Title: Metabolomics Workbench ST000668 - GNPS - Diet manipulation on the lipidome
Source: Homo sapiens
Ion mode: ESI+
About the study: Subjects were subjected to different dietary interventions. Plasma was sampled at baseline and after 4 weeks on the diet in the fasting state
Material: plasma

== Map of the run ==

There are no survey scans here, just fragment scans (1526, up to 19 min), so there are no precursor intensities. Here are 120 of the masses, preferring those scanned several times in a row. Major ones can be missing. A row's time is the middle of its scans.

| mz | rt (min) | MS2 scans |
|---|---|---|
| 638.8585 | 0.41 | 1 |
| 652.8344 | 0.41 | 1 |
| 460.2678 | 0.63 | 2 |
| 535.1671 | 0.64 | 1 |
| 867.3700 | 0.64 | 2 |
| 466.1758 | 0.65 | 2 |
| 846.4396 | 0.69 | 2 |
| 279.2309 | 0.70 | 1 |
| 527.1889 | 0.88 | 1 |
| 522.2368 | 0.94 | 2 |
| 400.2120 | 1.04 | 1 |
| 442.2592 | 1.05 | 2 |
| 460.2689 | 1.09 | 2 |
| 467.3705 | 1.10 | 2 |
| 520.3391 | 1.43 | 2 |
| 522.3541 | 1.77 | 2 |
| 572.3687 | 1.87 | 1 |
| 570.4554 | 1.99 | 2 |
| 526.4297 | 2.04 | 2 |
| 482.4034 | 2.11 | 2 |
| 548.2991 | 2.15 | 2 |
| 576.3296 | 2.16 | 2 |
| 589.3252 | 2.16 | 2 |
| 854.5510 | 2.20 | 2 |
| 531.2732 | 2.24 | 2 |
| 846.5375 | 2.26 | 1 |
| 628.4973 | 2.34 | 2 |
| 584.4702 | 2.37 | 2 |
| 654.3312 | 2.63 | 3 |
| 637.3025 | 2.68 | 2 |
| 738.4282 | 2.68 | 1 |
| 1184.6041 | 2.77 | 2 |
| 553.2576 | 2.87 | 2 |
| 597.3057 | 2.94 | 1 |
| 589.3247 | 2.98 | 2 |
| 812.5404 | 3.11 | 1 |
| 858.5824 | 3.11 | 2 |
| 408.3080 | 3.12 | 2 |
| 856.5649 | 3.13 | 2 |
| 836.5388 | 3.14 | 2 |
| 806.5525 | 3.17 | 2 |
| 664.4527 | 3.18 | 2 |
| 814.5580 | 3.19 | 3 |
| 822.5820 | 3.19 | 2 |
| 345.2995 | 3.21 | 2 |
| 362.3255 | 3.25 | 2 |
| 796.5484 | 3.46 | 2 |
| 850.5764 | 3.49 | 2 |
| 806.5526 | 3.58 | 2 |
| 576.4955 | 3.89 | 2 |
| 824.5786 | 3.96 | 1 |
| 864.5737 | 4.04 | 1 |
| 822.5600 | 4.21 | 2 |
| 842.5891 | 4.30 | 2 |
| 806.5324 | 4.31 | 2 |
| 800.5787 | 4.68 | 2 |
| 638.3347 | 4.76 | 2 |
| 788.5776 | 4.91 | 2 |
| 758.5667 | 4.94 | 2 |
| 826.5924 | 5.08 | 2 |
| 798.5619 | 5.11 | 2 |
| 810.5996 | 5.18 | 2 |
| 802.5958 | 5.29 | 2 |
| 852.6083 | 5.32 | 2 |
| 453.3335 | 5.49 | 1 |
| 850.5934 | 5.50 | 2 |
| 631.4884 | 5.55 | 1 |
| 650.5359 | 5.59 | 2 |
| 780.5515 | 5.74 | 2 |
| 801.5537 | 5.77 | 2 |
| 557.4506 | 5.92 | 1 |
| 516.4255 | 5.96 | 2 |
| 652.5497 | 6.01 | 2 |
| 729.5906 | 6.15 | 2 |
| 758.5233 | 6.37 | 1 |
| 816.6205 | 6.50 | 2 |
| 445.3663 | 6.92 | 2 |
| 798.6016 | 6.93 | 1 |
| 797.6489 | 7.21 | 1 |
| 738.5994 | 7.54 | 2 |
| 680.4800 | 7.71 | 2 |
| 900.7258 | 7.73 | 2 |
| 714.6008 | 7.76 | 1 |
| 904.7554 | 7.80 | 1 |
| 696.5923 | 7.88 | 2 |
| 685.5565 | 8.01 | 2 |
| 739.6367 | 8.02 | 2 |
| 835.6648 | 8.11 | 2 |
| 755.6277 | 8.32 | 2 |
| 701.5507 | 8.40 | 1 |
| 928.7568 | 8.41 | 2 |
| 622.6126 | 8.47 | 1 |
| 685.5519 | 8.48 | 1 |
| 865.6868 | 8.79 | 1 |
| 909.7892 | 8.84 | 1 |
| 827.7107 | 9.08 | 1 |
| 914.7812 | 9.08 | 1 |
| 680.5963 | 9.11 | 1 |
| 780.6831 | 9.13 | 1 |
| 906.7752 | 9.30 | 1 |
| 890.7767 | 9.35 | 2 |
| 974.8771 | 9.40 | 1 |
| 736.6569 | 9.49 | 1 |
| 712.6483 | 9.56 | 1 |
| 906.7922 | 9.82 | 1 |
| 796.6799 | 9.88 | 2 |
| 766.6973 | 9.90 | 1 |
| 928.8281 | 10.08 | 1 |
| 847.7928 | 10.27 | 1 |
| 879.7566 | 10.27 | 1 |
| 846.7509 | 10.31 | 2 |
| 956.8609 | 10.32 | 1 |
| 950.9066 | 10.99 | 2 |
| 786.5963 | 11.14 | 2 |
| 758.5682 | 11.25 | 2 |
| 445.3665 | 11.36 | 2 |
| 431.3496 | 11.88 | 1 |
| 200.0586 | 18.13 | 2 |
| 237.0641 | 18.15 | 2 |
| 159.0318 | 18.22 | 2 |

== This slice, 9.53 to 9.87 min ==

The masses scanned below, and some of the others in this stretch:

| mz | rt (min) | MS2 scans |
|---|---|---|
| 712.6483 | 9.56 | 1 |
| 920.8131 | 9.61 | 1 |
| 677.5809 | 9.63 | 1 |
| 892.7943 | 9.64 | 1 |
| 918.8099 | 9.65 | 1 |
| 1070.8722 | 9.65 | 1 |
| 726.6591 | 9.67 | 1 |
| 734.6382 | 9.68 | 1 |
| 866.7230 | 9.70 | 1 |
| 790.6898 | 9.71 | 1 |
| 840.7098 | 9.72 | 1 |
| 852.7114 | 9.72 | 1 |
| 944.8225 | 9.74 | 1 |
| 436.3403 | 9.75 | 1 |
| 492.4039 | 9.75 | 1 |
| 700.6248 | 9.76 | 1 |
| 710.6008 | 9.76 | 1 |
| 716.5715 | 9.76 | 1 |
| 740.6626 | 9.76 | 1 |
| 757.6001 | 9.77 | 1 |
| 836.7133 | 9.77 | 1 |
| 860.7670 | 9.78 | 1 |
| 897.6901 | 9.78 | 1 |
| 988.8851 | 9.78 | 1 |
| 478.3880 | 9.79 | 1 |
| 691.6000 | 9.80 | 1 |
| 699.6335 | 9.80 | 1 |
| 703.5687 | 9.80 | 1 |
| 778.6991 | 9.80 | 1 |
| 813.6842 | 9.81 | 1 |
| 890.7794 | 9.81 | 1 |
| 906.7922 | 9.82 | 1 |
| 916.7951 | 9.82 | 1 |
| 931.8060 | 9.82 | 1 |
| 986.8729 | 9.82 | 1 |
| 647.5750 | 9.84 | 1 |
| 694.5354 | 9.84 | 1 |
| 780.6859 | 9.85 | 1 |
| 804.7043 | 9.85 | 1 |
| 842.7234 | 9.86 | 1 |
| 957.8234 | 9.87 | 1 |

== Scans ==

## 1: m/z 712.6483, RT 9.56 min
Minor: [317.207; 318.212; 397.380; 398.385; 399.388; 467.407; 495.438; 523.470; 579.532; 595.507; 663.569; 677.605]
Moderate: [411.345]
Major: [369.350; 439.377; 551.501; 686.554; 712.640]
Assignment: Best ion formula, uncertain: C43H86NO6+.
Annotated peaks:
712.640 C43H86NO6+ precursor
677.605 C43H81O5+ (H2O + NH3 lost)
579.532 C37H71O4+
551.501 C35H67O4+
523.470 C33H63O4+
495.438 C31H59O4+
467.407 C29H55O4+
439.377 C27H51O4+
411.345 C25H47O4+
369.350 C27H45+

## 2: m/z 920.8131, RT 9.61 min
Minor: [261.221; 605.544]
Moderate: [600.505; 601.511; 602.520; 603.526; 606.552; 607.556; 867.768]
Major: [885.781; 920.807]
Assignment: Best ion formula, uncertain: C57H108NO7+. The selected precursor is its M+2 isotope peak.

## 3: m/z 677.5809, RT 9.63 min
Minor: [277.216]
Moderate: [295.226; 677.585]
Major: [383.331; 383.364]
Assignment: Best ion formula, uncertain: C41H77N2O5+. Much of the strong signal is not assigned to this ion.

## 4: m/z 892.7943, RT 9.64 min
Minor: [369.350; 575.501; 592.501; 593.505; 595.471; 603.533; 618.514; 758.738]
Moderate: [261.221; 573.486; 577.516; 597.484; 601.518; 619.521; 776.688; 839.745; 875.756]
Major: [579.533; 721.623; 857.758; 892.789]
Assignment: Composition C55H106NO7+; not identified further.
Annotated peaks:
892.789 C55H106NO7+ precursor
857.758 C55H101O6+ (H2O + NH3 lost)
839.745 C55H99O5+ (2 H2O + NH3 lost)
776.688 C52H90NO3+
721.623 C44H83NO6+•
579.533 C37H71O4+
577.516 C37H69O4+
575.501 C37H67O4+
261.221 C18H29O+

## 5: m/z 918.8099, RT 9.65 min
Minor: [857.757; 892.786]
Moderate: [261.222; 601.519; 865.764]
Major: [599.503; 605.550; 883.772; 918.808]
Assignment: Best ion formula, uncertain: C57H108NO7+.
Annotated peaks:
918.808 C57H108NO7+ precursor
883.772 C57H103O6+ (H2O + NH3 lost)
865.764 C57H101O5+ (2 H2O + NH3 lost)
605.550 C39H73O4+
601.519 C39H69O4+
261.222 C18H29O+

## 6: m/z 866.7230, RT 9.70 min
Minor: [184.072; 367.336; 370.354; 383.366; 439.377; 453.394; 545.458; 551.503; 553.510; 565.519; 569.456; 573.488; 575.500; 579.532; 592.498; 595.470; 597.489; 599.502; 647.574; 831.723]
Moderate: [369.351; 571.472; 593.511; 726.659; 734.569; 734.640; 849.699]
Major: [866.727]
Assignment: Composition C55H96NO6+; not identified further. Class: Glycerolipids.
Annotated peaks:
866.727 C55H96NO6+ precursor
849.699 C55H93O6+ (NH3 lost)
726.659 C44H88NO6+
647.574 C45H75O2+
599.502 C39H67O4+
597.489 C39H65O4+
595.470 C39H63O4+
593.511 C37H69O5+
579.532 C37H71O4+
575.500 C37H67O4+
573.488 C37H65O4+
571.472 C37H63O4+
569.456 C37H61O4+
565.519 C36H69O4+
551.503 C35H67O4+
453.394 C28H53O4+
439.377 C27H51O4+
383.366 C28H47+
369.351 C27H45+
367.336 C27H43+

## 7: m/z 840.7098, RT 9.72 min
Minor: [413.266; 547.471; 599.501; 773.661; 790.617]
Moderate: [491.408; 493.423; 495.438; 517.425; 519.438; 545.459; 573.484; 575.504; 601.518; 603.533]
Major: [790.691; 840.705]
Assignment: Composition C53H94NO6+; not identified further.
Annotated peaks:
840.705 C53H94NO6+ precursor
790.691 C49H92NO6+ (C4H2 lost)
603.533 C39H71O4+
601.518 C39H69O4+
599.501 C39H67O4+
575.504 C37H67O4+
573.484 C37H65O4+
547.471 C35H63O4+
519.438 C33H59O4+
517.425 C33H57O4+
495.438 C31H59O4+
493.423 C31H57O4+
491.408 C31H55O4+
413.266 C26H37O4+

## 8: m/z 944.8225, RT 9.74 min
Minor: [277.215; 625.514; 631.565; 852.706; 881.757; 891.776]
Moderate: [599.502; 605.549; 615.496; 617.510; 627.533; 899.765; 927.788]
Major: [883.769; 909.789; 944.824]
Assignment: Best ion formula, uncertain: C59H110NO7+.
Annotated peaks:
944.824 C59H110NO7+ precursor
909.789 C59H105O6+ (H2O + NH3 lost)
899.765 C57H103O7+ (C2H7N lost)
883.769 C57H103O6+ (C2H7NO lost)
881.757 C57H101O6+
631.565 C41H75O4+
627.533 C41H71O4+
617.510 C39H69O5+
615.496 C39H67O5+
605.549 C39H73O4+
599.502 C39H67O4+

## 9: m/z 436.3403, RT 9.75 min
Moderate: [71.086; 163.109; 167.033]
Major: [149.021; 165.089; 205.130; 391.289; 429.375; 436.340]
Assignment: Composition C26H46NO4+; not identified further. This scan alone may not settle the call. Much of the strong signal is not assigned to this ion.

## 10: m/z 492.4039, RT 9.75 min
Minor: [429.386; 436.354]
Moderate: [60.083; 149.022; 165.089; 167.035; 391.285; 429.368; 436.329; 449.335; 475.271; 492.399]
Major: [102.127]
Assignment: Best ion formula, uncertain: C30H54NO4+. This scan alone may not settle the call.
Annotated peaks:
492.399 C30H54NO4+ precursor
391.285 C24H39O4+
149.022 C8H5O3+
102.127 C6H16N+

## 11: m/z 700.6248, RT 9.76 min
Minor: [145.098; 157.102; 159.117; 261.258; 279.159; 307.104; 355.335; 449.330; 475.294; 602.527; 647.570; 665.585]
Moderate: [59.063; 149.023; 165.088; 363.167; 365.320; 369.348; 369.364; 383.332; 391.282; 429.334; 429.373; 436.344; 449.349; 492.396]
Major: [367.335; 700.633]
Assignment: Candidate ion formulas, none certain: C45H82NO4+, score 0.41.

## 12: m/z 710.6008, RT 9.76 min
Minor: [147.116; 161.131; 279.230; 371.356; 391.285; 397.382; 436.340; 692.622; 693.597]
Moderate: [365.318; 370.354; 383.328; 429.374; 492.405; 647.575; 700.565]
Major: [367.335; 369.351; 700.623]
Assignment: Best ion formula, uncertain: C46H80NO4+.
Annotated peaks:
647.575 C45H75O2+ (CH5NO2 lost)
492.405 C30H54NO4+
436.340 C26H46NO4+
429.374 C29H49O2+
383.328 C27H43O+
369.351 C27H45+
367.335 C27H43+
365.318 C27H41+
147.116 C11H15+

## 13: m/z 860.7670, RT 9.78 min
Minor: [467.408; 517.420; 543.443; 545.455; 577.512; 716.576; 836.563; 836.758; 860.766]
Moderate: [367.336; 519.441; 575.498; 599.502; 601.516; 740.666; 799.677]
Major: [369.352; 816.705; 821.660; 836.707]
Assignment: Best ion formula, uncertain: C54H102NO6+. Much of the strong signal is not assigned to this ion.

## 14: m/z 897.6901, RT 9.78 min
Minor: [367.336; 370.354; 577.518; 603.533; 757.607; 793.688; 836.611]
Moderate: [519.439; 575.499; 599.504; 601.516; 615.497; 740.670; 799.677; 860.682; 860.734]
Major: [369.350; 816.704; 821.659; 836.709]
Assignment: Best ion formula, uncertain: C57H94NaO6+. This scan alone may not settle the call.

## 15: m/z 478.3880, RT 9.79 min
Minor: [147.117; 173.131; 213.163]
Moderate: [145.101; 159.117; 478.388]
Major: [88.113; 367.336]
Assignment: Best ion formula, uncertain: C29H52NO4+. Class: Steroids and steroid derivatives.
Annotated peaks:
478.388 C29H52NO4+ precursor
367.336 C27H43+
159.117 C12H15+
145.101 C11H13+

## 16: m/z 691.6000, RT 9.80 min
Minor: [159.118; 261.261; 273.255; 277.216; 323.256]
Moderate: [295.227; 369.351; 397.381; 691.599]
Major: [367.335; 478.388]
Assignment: C47H79O3+; most likely C47H78O3 as [M+H]+. No structure assigned. Class: Steroids and steroid derivatives.
Annotated peaks:
691.599 C47H79O3+ precursor
397.381 C29H49+
369.351 C27H45+
367.335 C27H43+
295.227 C18H31O3+
277.216 C18H29O2+

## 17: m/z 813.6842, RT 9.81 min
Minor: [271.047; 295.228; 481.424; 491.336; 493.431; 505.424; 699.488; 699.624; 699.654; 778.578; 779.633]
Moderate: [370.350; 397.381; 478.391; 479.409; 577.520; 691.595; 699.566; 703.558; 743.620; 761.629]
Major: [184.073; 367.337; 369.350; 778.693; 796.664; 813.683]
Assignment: Best ion formula, uncertain: C47H94N2O6P+.

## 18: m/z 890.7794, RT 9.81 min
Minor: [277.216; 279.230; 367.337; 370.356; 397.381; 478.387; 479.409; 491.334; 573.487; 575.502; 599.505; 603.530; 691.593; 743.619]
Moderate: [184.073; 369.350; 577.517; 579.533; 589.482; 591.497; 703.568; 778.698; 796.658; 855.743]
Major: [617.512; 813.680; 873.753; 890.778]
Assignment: Best ion formula, uncertain: C55H104NO7+.
Annotated peaks:
890.778 C55H104NO7+ precursor
873.753 C55H101O7+ (NH3 lost)
855.743 C55H99O6+ (H2O + NH3 lost)
617.512 C39H69O5+
591.497 C37H67O5+
589.482 C37H65O5+
579.533 C37H71O4+
577.517 C37H69O4+
575.502 C37H67O4+
573.487 C37H65O4+
478.387 C29H52NO4+
369.350 C27H45+
367.337 C27H43+
277.216 C18H29O2+

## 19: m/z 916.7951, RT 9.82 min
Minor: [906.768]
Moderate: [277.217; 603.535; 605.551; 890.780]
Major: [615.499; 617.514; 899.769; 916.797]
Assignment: Best ion formula, uncertain: C57H106NO7+.
Annotated peaks:
916.797 C57H106NO7+ precursor
899.769 C57H103O7+ (NH3 lost)
890.780 C55H104NO7+ (C2H2 lost)
617.514 C39H69O5+
615.499 C39H67O5+
605.551 C39H73O4+
603.535 C39H71O4+
277.217 C18H29O2+

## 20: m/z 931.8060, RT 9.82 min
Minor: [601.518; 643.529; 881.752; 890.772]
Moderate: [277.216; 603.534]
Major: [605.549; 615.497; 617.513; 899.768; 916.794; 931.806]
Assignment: Best ion formula, uncertain: C57H107N2O7+. This ion alone may not settle the call.
Annotated peaks:
931.806 C57H107N2O7+ precursor
643.529 C41H71O5+
617.513 C39H69O5+
615.497 C39H67O5+
605.549 C39H73O4+
603.534 C39H71O4+
277.216 C18H29O2+

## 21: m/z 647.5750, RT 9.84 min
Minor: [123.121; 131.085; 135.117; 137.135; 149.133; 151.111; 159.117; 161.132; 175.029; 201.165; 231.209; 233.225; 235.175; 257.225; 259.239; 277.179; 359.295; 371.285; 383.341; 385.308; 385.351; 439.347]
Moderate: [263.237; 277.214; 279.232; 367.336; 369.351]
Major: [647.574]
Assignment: Likely the lipid CE 18:3 (C45H74O2, [M+H]+).
Annotated peaks:
647.574 C45H75O2+ precursor
385.308 C26H41O2+
369.351 C27H45+
367.336 C27H43+
359.295 C24H39O2+
279.232 C18H31O2+
277.214 C18H29O2+
263.237 C18H31O+
257.225 C19H29+
233.225 C17H29+
231.209 C17H27+
161.132 C12H17+
159.117 C12H15+
151.111 C10H15O+
149.133 C11H17+
135.117 C10H15+
131.085 C10H11+

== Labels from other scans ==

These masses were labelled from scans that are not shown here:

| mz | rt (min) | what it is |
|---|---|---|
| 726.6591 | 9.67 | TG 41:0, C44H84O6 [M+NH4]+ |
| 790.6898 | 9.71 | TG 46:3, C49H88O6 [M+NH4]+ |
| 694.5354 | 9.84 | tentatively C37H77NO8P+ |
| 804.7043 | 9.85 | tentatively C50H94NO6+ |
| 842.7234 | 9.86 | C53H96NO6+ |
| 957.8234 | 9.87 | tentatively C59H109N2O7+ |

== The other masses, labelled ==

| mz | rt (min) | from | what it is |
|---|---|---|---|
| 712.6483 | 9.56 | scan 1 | tentatively C43H86NO6+ |
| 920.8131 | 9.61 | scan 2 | perhaps an isotope peak of C57H108NO7+ |
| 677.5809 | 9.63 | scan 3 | tentatively C41H77N2O5+ (the spectrum may be mixed) |
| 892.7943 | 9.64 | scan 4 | C55H106NO7+ |
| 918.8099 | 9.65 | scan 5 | tentatively C57H108NO7+ |
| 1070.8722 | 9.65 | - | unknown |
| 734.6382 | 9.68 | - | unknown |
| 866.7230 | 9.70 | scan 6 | C55H96NO6+ |
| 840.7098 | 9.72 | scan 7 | C53H94NO6+ |
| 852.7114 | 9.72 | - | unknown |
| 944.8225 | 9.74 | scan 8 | tentatively C59H110NO7+ |
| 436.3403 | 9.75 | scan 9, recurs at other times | probably C26H46NO4+ (the spectrum may be mixed) (perhaps background, or a peak's tail) |
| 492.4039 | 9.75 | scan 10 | tentatively C30H54NO4+ |
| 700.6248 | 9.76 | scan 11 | unknown |
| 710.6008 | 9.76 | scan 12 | tentatively C46H80NO4+ |
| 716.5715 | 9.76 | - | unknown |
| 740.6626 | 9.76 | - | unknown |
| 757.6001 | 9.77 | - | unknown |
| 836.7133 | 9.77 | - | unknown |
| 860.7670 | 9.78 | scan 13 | tentatively C54H102NO6+ (the spectrum may be mixed) |
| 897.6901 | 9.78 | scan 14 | tentatively C57H94NaO6+ |
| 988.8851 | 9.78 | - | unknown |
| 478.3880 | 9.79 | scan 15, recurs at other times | tentatively C29H52NO4+ (perhaps background, or a peak's tail) |
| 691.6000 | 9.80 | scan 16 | probably C47H78O3 [M+H]+ |
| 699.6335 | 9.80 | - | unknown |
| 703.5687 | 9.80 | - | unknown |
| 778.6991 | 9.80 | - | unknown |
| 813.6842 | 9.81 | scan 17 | tentatively C47H94N2O6P+ |
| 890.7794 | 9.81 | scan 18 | tentatively C55H104NO7+ |
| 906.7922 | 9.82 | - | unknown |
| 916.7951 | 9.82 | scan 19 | tentatively C57H106NO7+ |
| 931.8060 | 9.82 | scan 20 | tentatively C57H107N2O7+ |
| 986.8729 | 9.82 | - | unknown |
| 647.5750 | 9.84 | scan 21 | likely CE 18:3, C45H74O2 [M+H]+ |
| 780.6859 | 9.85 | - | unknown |